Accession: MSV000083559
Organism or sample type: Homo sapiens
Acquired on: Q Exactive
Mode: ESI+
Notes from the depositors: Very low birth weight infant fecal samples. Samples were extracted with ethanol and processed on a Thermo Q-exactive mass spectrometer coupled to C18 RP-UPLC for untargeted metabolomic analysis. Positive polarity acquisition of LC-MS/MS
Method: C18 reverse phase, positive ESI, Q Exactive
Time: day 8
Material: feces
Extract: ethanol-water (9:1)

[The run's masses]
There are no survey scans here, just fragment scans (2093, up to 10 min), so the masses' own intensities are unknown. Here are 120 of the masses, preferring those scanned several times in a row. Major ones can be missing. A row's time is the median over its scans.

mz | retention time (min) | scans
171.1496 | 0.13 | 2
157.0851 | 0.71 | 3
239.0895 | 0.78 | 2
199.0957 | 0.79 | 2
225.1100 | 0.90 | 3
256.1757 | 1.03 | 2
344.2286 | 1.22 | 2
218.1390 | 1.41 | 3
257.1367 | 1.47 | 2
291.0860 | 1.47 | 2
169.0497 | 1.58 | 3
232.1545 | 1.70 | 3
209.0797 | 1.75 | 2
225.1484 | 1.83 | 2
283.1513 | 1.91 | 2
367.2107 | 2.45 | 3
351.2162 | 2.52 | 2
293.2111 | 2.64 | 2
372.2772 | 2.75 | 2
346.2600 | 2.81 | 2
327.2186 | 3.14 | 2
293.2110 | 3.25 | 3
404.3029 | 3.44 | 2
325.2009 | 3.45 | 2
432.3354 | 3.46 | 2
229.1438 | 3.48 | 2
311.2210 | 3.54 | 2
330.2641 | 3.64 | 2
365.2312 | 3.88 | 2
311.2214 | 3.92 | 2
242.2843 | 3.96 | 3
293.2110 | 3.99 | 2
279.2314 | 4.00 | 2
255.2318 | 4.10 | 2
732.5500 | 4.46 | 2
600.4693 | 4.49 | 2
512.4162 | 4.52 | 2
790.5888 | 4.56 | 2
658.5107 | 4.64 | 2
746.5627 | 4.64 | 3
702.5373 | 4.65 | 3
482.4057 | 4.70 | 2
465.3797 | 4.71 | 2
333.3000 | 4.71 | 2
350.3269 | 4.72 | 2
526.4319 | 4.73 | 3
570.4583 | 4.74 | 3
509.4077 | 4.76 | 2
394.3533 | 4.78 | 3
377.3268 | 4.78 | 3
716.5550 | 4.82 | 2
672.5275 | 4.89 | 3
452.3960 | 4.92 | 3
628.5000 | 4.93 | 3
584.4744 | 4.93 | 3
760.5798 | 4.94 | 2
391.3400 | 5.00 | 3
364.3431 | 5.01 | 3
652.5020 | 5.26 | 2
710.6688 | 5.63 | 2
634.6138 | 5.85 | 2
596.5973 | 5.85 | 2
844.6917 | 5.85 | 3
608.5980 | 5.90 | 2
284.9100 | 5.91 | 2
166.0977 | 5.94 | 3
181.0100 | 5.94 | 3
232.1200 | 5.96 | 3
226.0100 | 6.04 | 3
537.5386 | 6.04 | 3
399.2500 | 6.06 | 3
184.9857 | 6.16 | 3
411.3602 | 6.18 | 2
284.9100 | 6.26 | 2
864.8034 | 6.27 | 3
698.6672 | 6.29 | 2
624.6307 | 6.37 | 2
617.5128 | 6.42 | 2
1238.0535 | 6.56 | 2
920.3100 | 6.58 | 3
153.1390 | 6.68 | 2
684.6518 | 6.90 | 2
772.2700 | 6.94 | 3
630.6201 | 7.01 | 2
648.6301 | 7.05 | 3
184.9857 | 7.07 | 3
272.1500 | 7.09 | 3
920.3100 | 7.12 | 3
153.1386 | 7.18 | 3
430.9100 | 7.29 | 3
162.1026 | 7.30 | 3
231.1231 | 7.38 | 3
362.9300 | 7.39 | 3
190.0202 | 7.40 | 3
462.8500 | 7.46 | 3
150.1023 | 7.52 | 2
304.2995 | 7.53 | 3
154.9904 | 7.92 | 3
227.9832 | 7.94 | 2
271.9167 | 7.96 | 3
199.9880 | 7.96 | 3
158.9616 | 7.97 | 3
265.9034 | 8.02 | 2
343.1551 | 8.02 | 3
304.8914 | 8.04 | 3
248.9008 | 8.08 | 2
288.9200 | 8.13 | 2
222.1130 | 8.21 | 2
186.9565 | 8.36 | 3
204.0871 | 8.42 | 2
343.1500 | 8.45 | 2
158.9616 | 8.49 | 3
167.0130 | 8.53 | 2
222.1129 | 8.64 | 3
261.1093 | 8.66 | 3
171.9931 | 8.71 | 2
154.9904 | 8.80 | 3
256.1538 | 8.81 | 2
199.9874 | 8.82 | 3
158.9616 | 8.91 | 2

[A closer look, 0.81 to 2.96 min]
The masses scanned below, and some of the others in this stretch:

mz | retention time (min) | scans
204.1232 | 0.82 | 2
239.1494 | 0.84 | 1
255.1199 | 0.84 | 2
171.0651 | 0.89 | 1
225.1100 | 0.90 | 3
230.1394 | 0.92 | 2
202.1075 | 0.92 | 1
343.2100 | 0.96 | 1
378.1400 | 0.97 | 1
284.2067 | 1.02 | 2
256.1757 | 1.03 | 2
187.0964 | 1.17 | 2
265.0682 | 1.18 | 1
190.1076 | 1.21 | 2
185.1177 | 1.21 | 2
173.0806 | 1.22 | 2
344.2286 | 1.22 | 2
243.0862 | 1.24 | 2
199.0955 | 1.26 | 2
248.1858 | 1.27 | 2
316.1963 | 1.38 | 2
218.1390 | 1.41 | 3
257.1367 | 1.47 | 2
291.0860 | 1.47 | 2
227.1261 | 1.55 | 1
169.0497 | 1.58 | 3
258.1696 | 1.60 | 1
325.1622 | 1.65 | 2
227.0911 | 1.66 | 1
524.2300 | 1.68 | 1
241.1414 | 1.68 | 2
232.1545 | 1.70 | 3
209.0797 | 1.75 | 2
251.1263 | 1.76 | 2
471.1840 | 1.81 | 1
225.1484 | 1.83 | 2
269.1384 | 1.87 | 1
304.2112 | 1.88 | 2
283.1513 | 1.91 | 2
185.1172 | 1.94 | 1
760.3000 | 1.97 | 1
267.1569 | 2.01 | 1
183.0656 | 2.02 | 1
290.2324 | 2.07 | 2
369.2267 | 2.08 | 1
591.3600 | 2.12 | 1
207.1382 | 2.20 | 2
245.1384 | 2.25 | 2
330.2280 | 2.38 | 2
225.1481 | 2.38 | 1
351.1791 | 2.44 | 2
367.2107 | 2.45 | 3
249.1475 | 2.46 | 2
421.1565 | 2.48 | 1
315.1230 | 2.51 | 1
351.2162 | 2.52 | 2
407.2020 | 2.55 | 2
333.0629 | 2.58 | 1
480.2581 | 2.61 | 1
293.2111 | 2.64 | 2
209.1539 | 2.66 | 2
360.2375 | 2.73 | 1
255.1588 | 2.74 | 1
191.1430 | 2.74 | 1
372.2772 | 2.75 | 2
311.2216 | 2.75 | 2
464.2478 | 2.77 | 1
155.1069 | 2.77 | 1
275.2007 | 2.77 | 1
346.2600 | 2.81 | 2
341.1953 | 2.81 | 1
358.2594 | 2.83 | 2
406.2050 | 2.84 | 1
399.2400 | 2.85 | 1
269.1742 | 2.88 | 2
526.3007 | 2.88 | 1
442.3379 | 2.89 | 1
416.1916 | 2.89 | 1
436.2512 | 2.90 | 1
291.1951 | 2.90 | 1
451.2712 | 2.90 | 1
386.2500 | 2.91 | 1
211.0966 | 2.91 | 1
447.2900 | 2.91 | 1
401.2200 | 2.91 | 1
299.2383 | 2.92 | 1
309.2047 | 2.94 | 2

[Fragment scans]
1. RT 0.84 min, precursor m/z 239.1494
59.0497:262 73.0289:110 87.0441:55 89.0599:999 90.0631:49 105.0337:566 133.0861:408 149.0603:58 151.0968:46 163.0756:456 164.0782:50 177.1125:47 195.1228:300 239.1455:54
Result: Ion formula C10H23O6+; adduct and structure open. Possibly formed in the source. Confidence 1.00.
Fragment ions:
  195.1228 = C8H19O5+ (loss of C2H4O)
  177.1125 = C8H17O4+ (loss of C2H6O2)
  151.0968 = C6H15O4+ (loss of C4H8O2)
  133.0861 = C6H13O3+
  105.0337 = C7H5O+
  89.0599 = C4H9O2+
  87.0441 = C4H7O2+
  73.0289 = C3H5O2+
  59.0497 = C3H7O+

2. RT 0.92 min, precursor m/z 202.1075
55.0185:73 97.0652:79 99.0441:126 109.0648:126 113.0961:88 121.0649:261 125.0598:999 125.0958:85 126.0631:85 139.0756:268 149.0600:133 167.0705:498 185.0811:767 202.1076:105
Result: Ion formula C9H16NO4+; adduct and structure open. Confidence 1.00.
Fragment ions:
  202.1076 = C9H16NO4+ precursor
  185.0811 = C9H13O4+ (loss of NH3)
  167.0705 = C9H11O3+ (loss of H2O + NH3)
  149.0600 = C9H9O2+ (loss of 2 H2O + NH3)
  139.0756 = C8H11O2+ (loss of CH5NO2)
  125.0958 = C8H13O+ (loss of CH3NO3)
  125.0598 = C7H9O2+ (loss of C2H7NO2)
  121.0649 = C8H9O+
  113.0961 = C7H13O+ (loss of C2H3NO3)
  109.0648 = C7H9O+ (loss of C2H7NO3)
  99.0441 = C5H7O2+
  97.0652 = C6H9O+
  55.0185 = C3H3O+

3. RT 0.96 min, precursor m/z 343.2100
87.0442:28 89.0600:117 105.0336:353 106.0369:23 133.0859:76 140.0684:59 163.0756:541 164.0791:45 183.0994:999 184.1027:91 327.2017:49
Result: Ion formula C16H32NaO6+; adduct and structure open. Confidence 0.97.
Fragment ions:
  183.0994 = C8H16NaO3+
  163.0756 = C10H11O2+
  133.0859 = C6H13O3+
  105.0336 = C7H5O+
  89.0600 = C4H9O2+

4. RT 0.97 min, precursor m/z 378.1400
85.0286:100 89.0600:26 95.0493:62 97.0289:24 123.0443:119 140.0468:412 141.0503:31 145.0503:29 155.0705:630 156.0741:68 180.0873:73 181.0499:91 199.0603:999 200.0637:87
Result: [M+NH4]+ of C15H20O10: Glucosyringic acid, COc1cc(C(=O)O)cc(OC)c1OC1OC(CO)C(O)C(O)C1O, or an isomer much like it. Confidence 0.94.
Fragment ions:
  199.0603 = C9H11O5+
  181.0499 = C9H9O4+
  180.0873 = C6H14NO5+
  155.0705 = C8H11O3+
  140.0468 = C7H8O3+•
  123.0443 = C7H7O2+
  95.0493 = C6H7O+
  85.0286 = C4H5O2+
Candidates for C15H20O10 [M+NH4]+, with the chance of each:
  Glucosyringic acid, COc1cc(C(=O)O)cc(OC)c1OC1OC(CO)C(O)C(O)C1O: 40%
  Benzoic acid + 1O, 2MeO, O-Hex, COc1cc(C(=O)OC2OC(CO)C(O)C(O)C2O)cc(OC)c1O: 12%
  not listed: 48%

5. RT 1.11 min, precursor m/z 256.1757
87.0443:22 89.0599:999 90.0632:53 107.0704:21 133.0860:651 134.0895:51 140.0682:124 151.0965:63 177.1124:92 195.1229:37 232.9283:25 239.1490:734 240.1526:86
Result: [M+NH4]+ of C10H22O6: pentaethylene glycol, OCCOCCOCCOCCOCCO. Confidence 0.91.
Fragment ions:
  239.1490 = C10H23O6+ (loss of NH3)
  177.1124 = C8H17O4+ (piece *CCOCCOCCOCCO)
  151.0965 = C6H15O4+ (piece *OCCOCCOCCO)
  133.0860 = C6H13O3+ (piece *CCOCCOCCO)
  89.0599 = C4H9O2+ (piece *CCOCCO)
Candidates for C10H22O6 [M+NH4]+, with the chance of each:
  pentaethylene glycol, OCCOCCOCCOCCOCCO: 91%
  not listed: 9%

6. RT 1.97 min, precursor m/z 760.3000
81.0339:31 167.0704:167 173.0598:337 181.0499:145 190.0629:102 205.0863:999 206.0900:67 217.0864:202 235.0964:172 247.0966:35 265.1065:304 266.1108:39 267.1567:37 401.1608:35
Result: [M+NH4]+ of C34H46O18. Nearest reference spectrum Eleutheroside E, COc1cc(C2OCC3C(c4cc(OC)c(OC5OC(CO)C(O)C(O)C5O)c(OC)c4)OCC23)cc(OC)c1OC1OC(CO)C(O)C(O)C1O; the fit is partial, so an isomer is as likely.
Fragment ions:
  401.1608 = C22H25O7+
  265.1065 = C14H17O5+
  247.0966 = C14H15O4+
  235.0964 = C13H15O4+
  217.0864 = C13H13O3+
  205.0863 = C12H13O3+
  190.0629 = C11H10O3+•
  173.0598 = C11H9O2+
  167.0704 = C9H11O3+

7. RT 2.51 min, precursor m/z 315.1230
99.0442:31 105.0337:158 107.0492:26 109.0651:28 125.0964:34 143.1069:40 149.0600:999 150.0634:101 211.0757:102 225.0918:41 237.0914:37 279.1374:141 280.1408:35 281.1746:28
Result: Ion C18H19O5+, likely [M+H]+ of C18H18O5; structure open. Confidence 0.90.
Fragment ions:
  225.0918 = C15H13O2+ (loss of C3H6O3)
  211.0757 = C14H11O2+
  149.0600 = C9H9O2+
  105.0337 = C7H5O+
Candidates for C18H18O5 [M+H]+, with the chance of each:
  Diethylene glycol dibenzoate, O=C(OCCOCCOC(=O)c1ccccc1)c1ccccc1: 42%
  not listed: 58%

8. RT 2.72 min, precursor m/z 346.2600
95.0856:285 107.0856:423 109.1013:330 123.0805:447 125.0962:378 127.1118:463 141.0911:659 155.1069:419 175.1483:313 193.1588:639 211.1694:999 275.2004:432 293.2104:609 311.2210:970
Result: Ion C18H36NO5+, likely [M+NH4]+ of C18H32O5; structure open. Confidence 0.92.
Fragment ions:
  311.2210 = C18H31O4+ (loss of H2O + NH3)
  293.2104 = C18H29O3+ (loss of 2 H2O + NH3)
  275.2004 = C18H27O2+
  211.1694 = C13H23O2+
  175.1483 = C13H19+
  155.1069 = C9H15O2+
  141.0911 = C8H13O2+
  127.1118 = C8H15O+
  125.0962 = C8H13O+
  123.0805 = C8H11O+
  109.1013 = C8H13+
  107.0856 = C8H11+
  95.0856 = C7H11+

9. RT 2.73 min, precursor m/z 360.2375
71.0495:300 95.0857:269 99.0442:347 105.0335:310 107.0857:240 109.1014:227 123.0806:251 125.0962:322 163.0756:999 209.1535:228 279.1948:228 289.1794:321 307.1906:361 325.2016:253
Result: Ion C18H34NO6+, likely [M+NH4]+ of C18H30O6; structure open. Confidence 0.90.
Fragment ions:
  325.2016 = C18H29O5+ (loss of H2O + NH3)
  307.1906 = C18H27O4+ (loss of 2 H2O + NH3)
  289.1794 = C18H25O3+
  279.1948 = C17H27O3+
  209.1535 = C13H21O2+
  163.0756 = C10H11O2+
  125.0962 = C8H13O+
  123.0806 = C8H11O+
  109.1014 = C8H13+
  107.0857 = C8H11+
  105.0335 = C7H5O+
  99.0442 = C5H7O2+
  95.0857 = C7H11+
  71.0495 = C4H7O+

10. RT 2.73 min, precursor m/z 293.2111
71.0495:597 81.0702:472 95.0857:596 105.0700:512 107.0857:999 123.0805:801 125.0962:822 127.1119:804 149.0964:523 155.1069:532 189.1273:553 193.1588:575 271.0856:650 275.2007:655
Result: Ion formula C18H29O3+; adduct and structure open. Confidence 1.00.
Fragment ions:
  275.2007 = C18H27O2+ (loss of H2O)
  193.1588 = C13H21O+
  189.1273 = C13H17O+
  155.1069 = C9H15O2+
  149.0964 = C10H13O+
  127.1119 = C8H15O+
  125.0962 = C8H13O+
  123.0805 = C8H11O+
  107.0857 = C8H11+
  105.0700 = C8H9+
  95.0857 = C7H11+
  81.0702 = C6H9+
  71.0495 = C4H7O+

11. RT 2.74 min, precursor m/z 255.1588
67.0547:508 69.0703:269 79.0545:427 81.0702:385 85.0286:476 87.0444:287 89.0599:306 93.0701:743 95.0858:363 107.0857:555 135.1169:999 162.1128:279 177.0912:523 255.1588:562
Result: Ion formula C14H23O4+; adduct and structure open. Confidence 0.98.
Fragment ions:
  255.1588 = C14H23O4+ precursor
  177.0912 = C11H13O2+
  135.1169 = C10H15+
  107.0857 = C8H11+
  95.0858 = C7H11+
  93.0701 = C7H9+
  87.0444 = C4H7O2+
  85.0286 = C4H5O2+
  81.0702 = C6H9+
  79.0545 = C6H7+
  69.0703 = C5H9+
  67.0547 = C5H7+

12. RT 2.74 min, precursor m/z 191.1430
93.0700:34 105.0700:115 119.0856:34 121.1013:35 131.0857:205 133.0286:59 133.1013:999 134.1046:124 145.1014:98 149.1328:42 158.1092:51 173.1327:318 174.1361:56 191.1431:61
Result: Ion formula C13H19O+; adduct and structure open. Confidence 1.00.
Fragment ions:
  191.1431 = C13H19O+ precursor
  173.1327 = C13H17+ (loss of H2O)
  149.1328 = C11H17+ (loss of C2H2O)
  145.1014 = C11H13+ (loss of C2H6O)
  133.1013 = C10H13+ (loss of C3H6O)
  131.0857 = C10H11+ (loss of C3H8O)
  105.0700 = C8H9+ (loss of C5H10O)

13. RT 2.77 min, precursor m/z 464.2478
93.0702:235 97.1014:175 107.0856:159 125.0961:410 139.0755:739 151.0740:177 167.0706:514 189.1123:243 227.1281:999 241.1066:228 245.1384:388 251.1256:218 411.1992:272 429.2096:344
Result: Ion C21H38NO10+, likely [M+NH4]+ of C21H34O10; structure open. Confidence 0.93.
Fragment ions:
  429.2096 = C21H33O9+ (loss of H2O + NH3)
  411.1992 = C21H31O8+ (loss of 2 H2O + NH3)
  245.1384 = C12H21O5+
  241.1066 = C12H17O5+
  227.1281 = C12H19O4+
  189.1123 = C9H17O4+
  167.0706 = C9H11O3+
  139.0755 = C8H11O2+
  125.0961 = C8H13O+
  107.0856 = C8H11+
  97.1014 = C7H13+
  93.0702 = C7H9+

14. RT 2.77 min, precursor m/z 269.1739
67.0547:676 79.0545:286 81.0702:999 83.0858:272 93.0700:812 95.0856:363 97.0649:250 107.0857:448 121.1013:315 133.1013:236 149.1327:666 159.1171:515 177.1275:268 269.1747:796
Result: Ion formula C15H25O4+; adduct and structure open. Confidence 1.00.
Fragment ions:
  269.1747 = C15H25O4+ precursor
  177.1275 = C12H17O+ (loss of C3H8O3)
  159.1171 = C12H15+
  149.1327 = C11H17+
  133.1013 = C10H13+
  121.1013 = C9H13+
  107.0857 = C8H11+
  97.0649 = C6H9O+
  95.0856 = C7H11+
  93.0700 = C7H9+
  83.0858 = C6H11+
  81.0702 = C6H9+
  79.0545 = C6H7+
  67.0547 = C5H7+

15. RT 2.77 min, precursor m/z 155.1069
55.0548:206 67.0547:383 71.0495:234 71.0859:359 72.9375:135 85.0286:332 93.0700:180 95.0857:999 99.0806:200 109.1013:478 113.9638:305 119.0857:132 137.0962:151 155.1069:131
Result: Ion formula C9H15O2+; adduct and structure open. Confidence 1.00.
Fragment ions:
  155.1069 = C9H15O2+ precursor
  137.0962 = C9H13O+ (loss of H2O)
  119.0857 = C9H11+ (loss of 2 H2O)
  109.1013 = C8H13+ (loss of CH2O2)
  99.0806 = C6H11O+ (loss of C3H4O)
  95.0857 = C7H11+ (loss of C2H4O2)
  93.0700 = C7H9+ (loss of C2H6O2)
  85.0286 = C4H5O2+ (loss of C5H10)
  71.0859 = C5H11+ (loss of C4H4O2)
  71.0495 = C4H7O+ (loss of C5H8O)
  67.0547 = C5H7+ (loss of C4H8O2)
  55.0548 = C4H7+

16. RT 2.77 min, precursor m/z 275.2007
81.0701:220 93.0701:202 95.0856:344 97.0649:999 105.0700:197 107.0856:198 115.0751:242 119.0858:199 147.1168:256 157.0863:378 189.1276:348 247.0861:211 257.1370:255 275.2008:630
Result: Ion formula C18H27O2+; adduct and structure open. Confidence 1.00.
Fragment ions:
  275.2008 = C18H27O2+ precursor
  189.1276 = C13H17O+ (loss of C5H10O)
  147.1168 = C11H15+
  119.0858 = C9H11+
  115.0751 = C6H11O2+
  107.0856 = C8H11+
  105.0700 = C8H9+
  97.0649 = C6H9O+
  95.0856 = C7H11+
  93.0701 = C7H9+
  81.0701 = C6H9+
Candidates for C18H26O2 [M+H]+, with the chance of each:
  CC(=O)C=CC=C(C)C=CC12OC1(C)CCCC2(C)C: 9%
  CC(=O)C=CC=C(C)C=CC1=C(C)C(O)CCC1(C)C: 3%
  not listed: 88%

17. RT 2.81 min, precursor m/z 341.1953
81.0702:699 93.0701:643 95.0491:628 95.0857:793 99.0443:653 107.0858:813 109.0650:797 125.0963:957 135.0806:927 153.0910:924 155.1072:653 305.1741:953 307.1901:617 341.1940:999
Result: Ion formula C18H29O6+; adduct and structure open. Confidence 0.98.
Fragment ions:
  341.1940 = C18H29O6+ precursor
  305.1741 = C18H25O4+ (loss of 2 H2O)
  155.1072 = C9H15O2+
  153.0910 = C9H13O2+
  135.0806 = C9H11O+
  125.0963 = C8H13O+
  109.0650 = C7H9O+
  107.0858 = C8H11+
  99.0443 = C5H7O2+
  95.0857 = C7H11+
  95.0491 = C6H7O+
  93.0701 = C7H9+
  81.0702 = C6H9+

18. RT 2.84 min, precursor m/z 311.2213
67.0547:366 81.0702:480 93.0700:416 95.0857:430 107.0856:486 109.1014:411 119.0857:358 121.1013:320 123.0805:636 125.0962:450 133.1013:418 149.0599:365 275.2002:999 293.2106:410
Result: Elutes with scan 8, and the two masses fit one molecule, C18H32O5, as [M+NH4]+ there and [M+H-H2O]+ here. So this ion is probably C18H31O4+.
Fragment ions:
  293.2106 = C18H29O3+ (loss of H2O)
  275.2002 = C18H27O2+ (loss of 2 H2O)
  149.0599 = C9H9O2+
  133.1013 = C10H13+
  125.0962 = C8H13O+
  123.0805 = C8H11O+
  121.1013 = C9H13+
  119.0857 = C9H11+
  109.1014 = C8H13+
  107.0856 = C8H11+
  95.0857 = C7H11+
  93.0700 = C7H9+
  81.0702 = C6H9+
  67.0547 = C5H7+

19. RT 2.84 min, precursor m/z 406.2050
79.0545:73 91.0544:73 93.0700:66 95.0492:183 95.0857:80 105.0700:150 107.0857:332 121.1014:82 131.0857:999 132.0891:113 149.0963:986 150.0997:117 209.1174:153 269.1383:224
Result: Ion C18H32NO9+, likely [M+NH4]+ of C18H28O9; structure open. Confidence 0.99.
Fragment ions:
  269.1383 = C14H21O5+
  209.1174 = C12H17O3+
  149.0963 = C10H13O+
  131.0857 = C10H11+
  121.1014 = C9H13+
  107.0857 = C8H11+
  105.0700 = C8H9+
  95.0857 = C7H11+
  95.0492 = C6H7O+
  93.0700 = C7H9+
  91.0544 = C7H7+
  79.0545 = C6H7+

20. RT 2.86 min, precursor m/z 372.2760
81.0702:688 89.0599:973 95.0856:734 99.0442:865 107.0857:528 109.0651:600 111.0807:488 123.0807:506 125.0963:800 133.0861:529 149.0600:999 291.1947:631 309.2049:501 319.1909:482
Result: Ion formula C20H38NO5+; adduct and structure open. Confidence 0.98.
Fragment ions:
  309.2049 = C18H29O4+
  291.1947 = C18H27O3+
  149.0600 = C9H9O2+
  125.0963 = C8H13O+
  123.0807 = C8H11O+
  111.0807 = C7H11O+
  109.0651 = C7H9O+
  107.0857 = C8H11+
  99.0442 = C5H7O2+
  95.0856 = C7H11+
  81.0702 = C6H9+

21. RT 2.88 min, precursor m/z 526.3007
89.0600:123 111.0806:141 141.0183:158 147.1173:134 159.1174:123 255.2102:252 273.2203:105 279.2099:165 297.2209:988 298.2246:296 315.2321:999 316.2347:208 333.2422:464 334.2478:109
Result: Ion C27H44NO9+, likely [M+NH4]+ of C27H40O9; structure open. Confidence 0.96.
Fragment ions:
  333.2422 = C21H33O3+
  315.2321 = C21H31O2+
  297.2209 = C21H29O+
  279.2099 = C21H27+
  273.2203 = C19H29O+
  255.2102 = C19H27+
  159.1174 = C12H15+
  147.1173 = C11H15+
  141.0183 = C6H5O4+
  111.0806 = C7H11O+
  89.0600 = C4H9O2+

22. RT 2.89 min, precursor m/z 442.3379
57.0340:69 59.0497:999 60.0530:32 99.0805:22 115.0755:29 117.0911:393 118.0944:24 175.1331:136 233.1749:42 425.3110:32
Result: Likely PPG (7), CC(O)COC(C)COC(C)COC(C)COC(C)COC(C)COC(C)CO (C21H44O8, [M+NH4]+). Confidence 0.86.
Fragment ions:
  233.1749 = C12H25O4+
  175.1331 = C9H19O3+
  117.0911 = C6H13O2+
  59.0497 = C3H7O+
  57.0340 = C3H5O+
Candidates for C21H44O8 [M+NH4]+, with the chance of each:
  PPG (7), CC(O)COC(C)COC(C)COC(C)COC(C)COC(C)COC(C)CO: 86%
  CC(O)COCC(C)OCC(C)OCC(C)OCC(C)OCC(C)OCC(C)O: 3%
  not listed: 11%

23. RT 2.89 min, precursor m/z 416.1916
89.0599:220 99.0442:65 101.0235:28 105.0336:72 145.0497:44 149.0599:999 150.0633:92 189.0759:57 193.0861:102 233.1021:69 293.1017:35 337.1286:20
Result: Ion C19H30NO9+, likely [M+NH4]+ of C19H26O9; structure open. Confidence 0.99.
Fragment ions:
  233.1021 = C10H17O6+
  193.0861 = C11H13O3+
  189.0759 = C8H13O5+
  149.0599 = C9H9O2+
  145.0497 = C6H9O4+
  105.0336 = C7H5O+
  99.0442 = C5H7O2+
  89.0599 = C4H9O2+
Candidates for C19H26O9 [M+NH4]+, with the chance of each:
  O=C(CCC(=O)OCCOCCOC(=O)c1ccccc1)OCCOCCO (in silico): 21%
  not listed: 79%

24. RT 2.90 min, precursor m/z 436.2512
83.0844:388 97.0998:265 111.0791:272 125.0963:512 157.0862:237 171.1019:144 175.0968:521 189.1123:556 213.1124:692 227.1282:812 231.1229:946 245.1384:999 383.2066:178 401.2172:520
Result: Ion formula probably C20H38NO9+.
Fragment ions:
  401.2172 = C20H33O8+ (loss of H2O + NH3)
  383.2066 = C20H31O7+ (loss of 2 H2O + NH3)
  245.1384 = C12H21O5+
  231.1229 = C11H19O5+
  227.1282 = C12H19O4+
  213.1124 = C11H17O4+
  189.1123 = C9H17O4+
  175.0968 = C8H15O4+
  171.1019 = C9H15O3+
  157.0862 = C8H13O3+
  125.0963 = C8H13O+

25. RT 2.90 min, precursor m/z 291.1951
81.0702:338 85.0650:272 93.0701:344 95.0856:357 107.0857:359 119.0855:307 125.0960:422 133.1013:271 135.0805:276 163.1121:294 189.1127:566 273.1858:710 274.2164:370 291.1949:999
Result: Ion formula C18H27O3+; adduct and structure open. Confidence 1.00.
Fragment ions:
  291.1949 = C18H27O3+ precursor
  273.1858 = C18H25O2+ (loss of H2O)
  163.1121 = C11H15O+
  135.0805 = C9H11O+
  133.1013 = C10H13+
  125.0960 = C8H13O+
  119.0855 = C9H11+
  107.0857 = C8H11+
  95.0856 = C7H11+
  93.0701 = C7H9+
  85.0650 = C5H9O+
  81.0702 = C6H9+

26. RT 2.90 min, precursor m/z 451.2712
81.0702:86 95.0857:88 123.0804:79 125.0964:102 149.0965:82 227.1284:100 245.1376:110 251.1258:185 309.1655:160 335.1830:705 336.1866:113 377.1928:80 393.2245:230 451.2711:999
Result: By mass alone: 95.0857 C7H11+, 81.0702 C6H9+. No formula scored well. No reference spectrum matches.

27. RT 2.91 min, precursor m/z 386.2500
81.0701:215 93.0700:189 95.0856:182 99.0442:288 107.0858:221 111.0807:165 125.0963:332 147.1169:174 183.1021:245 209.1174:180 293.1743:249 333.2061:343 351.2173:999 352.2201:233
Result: By mass alone: 147.1169 C11H15+, 107.0858 C8H11+, 95.0856 C7H11+, 93.0700 C7H9+, 81.0701 C6H9+. No formula scored well. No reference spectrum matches.

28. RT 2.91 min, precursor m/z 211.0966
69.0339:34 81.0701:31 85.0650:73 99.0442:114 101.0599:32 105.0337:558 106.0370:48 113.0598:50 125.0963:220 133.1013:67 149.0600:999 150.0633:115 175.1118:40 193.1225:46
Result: [M+H]+ of C11H14O4; a weak lead is 2-(2-Hydroxyethoxy)ethyl benzoate, O=C(OCCOCCO)c1ccccc1 or something close to it. Confidence 0.52.
Fragment ions:
  149.0600 = C9H9O2+ (loss of C2H6O2)
  133.1013 = C10H13+ (loss of CH2O4)
  125.0963 = C8H13O+ (loss of C3H2O3)
  113.0598 = C6H9O2+ (loss of C5H6O2)
  105.0337 = C7H5O+
  99.0442 = C5H7O2+
  85.0650 = C5H9O+
Candidates for C11H14O4 [M+H]+, with the chance of each:
  2-(2-Hydroxyethoxy)ethyl benzoate, O=C(OCCOCCO)c1ccccc1: 42%
  not listed: 58%

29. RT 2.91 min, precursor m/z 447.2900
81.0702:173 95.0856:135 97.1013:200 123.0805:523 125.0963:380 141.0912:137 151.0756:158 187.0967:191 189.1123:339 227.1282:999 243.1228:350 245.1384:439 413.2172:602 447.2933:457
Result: Appears at about the same time as scan 22, and the two masses fit one molecule, C21H44O8, as [M+NH4]+ there and [M+Na]+ here. [M+Na]+ of C21H44O8; a weak lead is PPG (7), CC(O)COC(C)COC(C)COC(C)COC(C)COC(C)COC(C)CO or something close to it. Another ion of the same compound would help confirm this. Confidence 0.54.
Fragment ions:
  447.2933 = C21H44NaO8+ precursor
  245.1384 = C12H21O5+
  243.1228 = C12H19O5+
  227.1282 = C12H19O4+
  189.1123 = C9H17O4+
  187.0967 = C9H15O4+
  151.0756 = C9H11O2+
  141.0912 = C8H13O2+
  125.0963 = C8H13O+
  123.0805 = C8H11O+
  97.1013 = C7H13+
  95.0856 = C7H11+
  81.0702 = C6H9+

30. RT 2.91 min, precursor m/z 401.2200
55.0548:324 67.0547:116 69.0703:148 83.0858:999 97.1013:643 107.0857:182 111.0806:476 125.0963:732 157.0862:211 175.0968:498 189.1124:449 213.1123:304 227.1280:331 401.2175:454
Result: Ion formula probably C20H33O8+. Confidence 0.70.
Fragment ions:
  401.2175 = C20H33O8+ precursor
  227.1280 = C12H19O4+
  213.1123 = C11H17O4+
  189.1124 = C9H17O4+
  175.0968 = C8H15O4+
  157.0862 = C8H13O3+
  125.0963 = C8H13O+
  111.0806 = C7H11O+
  107.0857 = C8H11+
  97.1013 = C7H13+
  83.0858 = C6H11+
  69.0703 = C5H9+
  67.0547 = C5H7+
  55.0548 = C4H7+

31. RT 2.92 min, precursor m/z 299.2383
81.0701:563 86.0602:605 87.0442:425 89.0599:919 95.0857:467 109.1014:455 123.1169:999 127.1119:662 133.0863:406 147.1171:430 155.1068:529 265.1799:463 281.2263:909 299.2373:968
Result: Ion formula probably C21H31O+. Confidence 0.77.
Fragment ions:
  299.2373 = C21H31O+ precursor
  281.2263 = C21H29+ (loss of H2O)
  147.1171 = C11H15+
  127.1119 = C8H15O+
  123.1169 = C9H15+
  109.1014 = C8H13+
  95.0857 = C7H11+
  81.0701 = C6H9+

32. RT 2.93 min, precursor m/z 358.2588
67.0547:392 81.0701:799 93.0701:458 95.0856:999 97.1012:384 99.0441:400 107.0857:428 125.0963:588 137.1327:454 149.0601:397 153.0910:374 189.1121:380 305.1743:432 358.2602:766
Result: Ion formula probably C19H36NO5+. Confidence 0.74.
Fragment ions:
  358.2602 = C19H36NO5+ precursor
  189.1121 = C9H17O4+
  153.0910 = C9H13O2+
  149.0601 = C9H9O2+
  137.1327 = C10H17+
  125.0963 = C8H13O+
  107.0857 = C8H11+
  99.0441 = C5H7O2+
  97.1012 = C7H13+
  95.0856 = C7H11+
  93.0701 = C7H9+
  81.0701 = C6H9+
  67.0547 = C5H7+

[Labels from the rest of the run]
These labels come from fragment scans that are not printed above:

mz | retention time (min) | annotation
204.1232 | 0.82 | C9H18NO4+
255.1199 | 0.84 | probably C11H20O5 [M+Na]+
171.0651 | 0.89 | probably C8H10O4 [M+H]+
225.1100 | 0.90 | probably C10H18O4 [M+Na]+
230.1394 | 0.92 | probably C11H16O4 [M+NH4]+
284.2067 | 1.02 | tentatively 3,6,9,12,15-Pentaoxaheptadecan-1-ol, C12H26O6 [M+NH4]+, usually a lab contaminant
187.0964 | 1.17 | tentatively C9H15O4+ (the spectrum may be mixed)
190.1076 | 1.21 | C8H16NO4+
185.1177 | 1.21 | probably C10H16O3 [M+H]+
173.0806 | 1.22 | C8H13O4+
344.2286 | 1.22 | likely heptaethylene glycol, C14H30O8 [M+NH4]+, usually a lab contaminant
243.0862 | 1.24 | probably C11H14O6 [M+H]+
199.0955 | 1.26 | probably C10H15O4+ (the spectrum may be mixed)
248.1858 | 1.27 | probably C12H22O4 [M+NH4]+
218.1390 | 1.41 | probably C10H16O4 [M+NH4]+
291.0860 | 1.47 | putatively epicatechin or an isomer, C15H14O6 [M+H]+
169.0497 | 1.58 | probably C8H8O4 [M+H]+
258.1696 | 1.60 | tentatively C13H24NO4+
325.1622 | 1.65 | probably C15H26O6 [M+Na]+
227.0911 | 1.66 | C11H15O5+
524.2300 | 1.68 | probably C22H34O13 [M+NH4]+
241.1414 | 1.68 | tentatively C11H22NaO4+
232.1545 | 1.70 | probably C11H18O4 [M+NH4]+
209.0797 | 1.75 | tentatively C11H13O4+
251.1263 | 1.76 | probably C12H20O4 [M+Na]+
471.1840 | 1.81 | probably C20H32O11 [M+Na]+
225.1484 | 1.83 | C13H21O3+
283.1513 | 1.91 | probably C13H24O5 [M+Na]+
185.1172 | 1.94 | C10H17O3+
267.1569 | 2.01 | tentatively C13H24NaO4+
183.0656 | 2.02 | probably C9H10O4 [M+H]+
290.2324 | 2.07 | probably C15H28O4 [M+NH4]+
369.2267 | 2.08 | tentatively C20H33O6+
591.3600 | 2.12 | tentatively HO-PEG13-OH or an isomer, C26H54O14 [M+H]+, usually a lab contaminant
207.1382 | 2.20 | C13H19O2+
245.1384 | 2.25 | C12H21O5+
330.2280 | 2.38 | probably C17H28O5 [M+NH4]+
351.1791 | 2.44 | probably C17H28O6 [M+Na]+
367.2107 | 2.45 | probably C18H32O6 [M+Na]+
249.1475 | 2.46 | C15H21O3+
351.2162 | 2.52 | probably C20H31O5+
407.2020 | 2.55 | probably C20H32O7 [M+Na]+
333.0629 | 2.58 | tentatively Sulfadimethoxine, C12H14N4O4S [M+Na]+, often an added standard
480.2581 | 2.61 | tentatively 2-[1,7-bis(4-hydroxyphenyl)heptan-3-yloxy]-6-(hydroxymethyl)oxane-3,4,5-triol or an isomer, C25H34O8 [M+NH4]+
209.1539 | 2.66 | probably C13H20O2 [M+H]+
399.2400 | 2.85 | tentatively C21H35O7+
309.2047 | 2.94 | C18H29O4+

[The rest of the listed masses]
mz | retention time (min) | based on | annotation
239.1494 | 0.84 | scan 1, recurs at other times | C10H23O6+ (perhaps background, or a peak's tail)
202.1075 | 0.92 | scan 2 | C9H16NO4+
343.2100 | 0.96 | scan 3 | C16H32NaO6+
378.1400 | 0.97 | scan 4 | Glucosyringic acid or an isomer, C15H20O10 [M+NH4]+
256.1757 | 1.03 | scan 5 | pentaethylene glycol, C10H22O6 [M+NH4]+, usually a lab contaminant
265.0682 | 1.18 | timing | probably [M+Na]+ of the molecule that gives 243.0862 (C11H14O6)
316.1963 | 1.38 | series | probably a PEG-type polymer or detergent, one of a series 44.026 Da apart in neutral mass
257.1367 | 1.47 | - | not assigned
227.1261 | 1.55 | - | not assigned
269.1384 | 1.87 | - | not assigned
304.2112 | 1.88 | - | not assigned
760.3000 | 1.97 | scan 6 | tentatively Eleutheroside E or an isomer, C34H46O18 [M+NH4]+
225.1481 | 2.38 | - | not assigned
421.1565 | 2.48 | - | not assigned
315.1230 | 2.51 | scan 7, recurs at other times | probably C18H18O5 [M+H]+ (perhaps background, or a peak's tail)
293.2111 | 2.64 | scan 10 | C18H29O3+
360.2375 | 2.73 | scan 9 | probably C18H30O6 [M+NH4]+
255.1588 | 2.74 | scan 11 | C14H23O4+
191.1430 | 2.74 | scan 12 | C13H19O+
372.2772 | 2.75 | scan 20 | C20H38NO5+
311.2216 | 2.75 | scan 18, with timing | probably [M+H-H2O]+ of the molecule that gives 346.2600 (C18H32O5)
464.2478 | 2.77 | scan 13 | probably C21H34O10 [M+NH4]+
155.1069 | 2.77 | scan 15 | C9H15O2+
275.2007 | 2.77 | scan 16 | C18H27O2+
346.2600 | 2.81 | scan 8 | probably C18H32O5 [M+NH4]+
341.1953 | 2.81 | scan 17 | C18H29O6+
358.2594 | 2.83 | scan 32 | tentatively C19H36NO5+
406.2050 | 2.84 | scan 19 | probably C18H28O9 [M+NH4]+
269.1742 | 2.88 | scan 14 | C15H25O4+
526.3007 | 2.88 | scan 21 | probably C27H40O9 [M+NH4]+
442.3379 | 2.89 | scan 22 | likely PPG (7), C21H44O8 [M+NH4]+, usually a lab contaminant
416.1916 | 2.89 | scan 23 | probably C19H26O9 [M+NH4]+
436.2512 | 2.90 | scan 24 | tentatively C20H38NO9+
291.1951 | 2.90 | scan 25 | C18H27O3+
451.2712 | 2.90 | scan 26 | not assigned
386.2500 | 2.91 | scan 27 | not assigned
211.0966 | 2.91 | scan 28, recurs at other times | tentatively 2-(2-Hydroxyethoxy)ethyl benzoate or an isomer, C11H14O4 [M+H]+, usually a lab contaminant (perhaps background, or a peak's tail)
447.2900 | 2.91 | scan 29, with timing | probably [M+Na]+ of the molecule that gives 442.3379 (likely PPG (7)), usually a lab contaminant
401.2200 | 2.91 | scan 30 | tentatively C20H33O8+
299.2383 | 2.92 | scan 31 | tentatively C21H31O+

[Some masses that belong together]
- At 1.24 min, 2 masses probably come from one molecule, C11H14O6: 243.0862 [M+H]+ and 265.0682 [M+Na]+.
- At 2.81 min, 2 masses probably come from one molecule, C18H32O5: 346.2600 [M+NH4]+ and 311.2216 [M+H-H2O]+.
- At 2.89 min, 2 masses probably come from one molecule, likely PPG (7) (C21H44O8), usually a lab contaminant: 442.3379 [M+NH4]+ and 447.2900 [M+Na]+.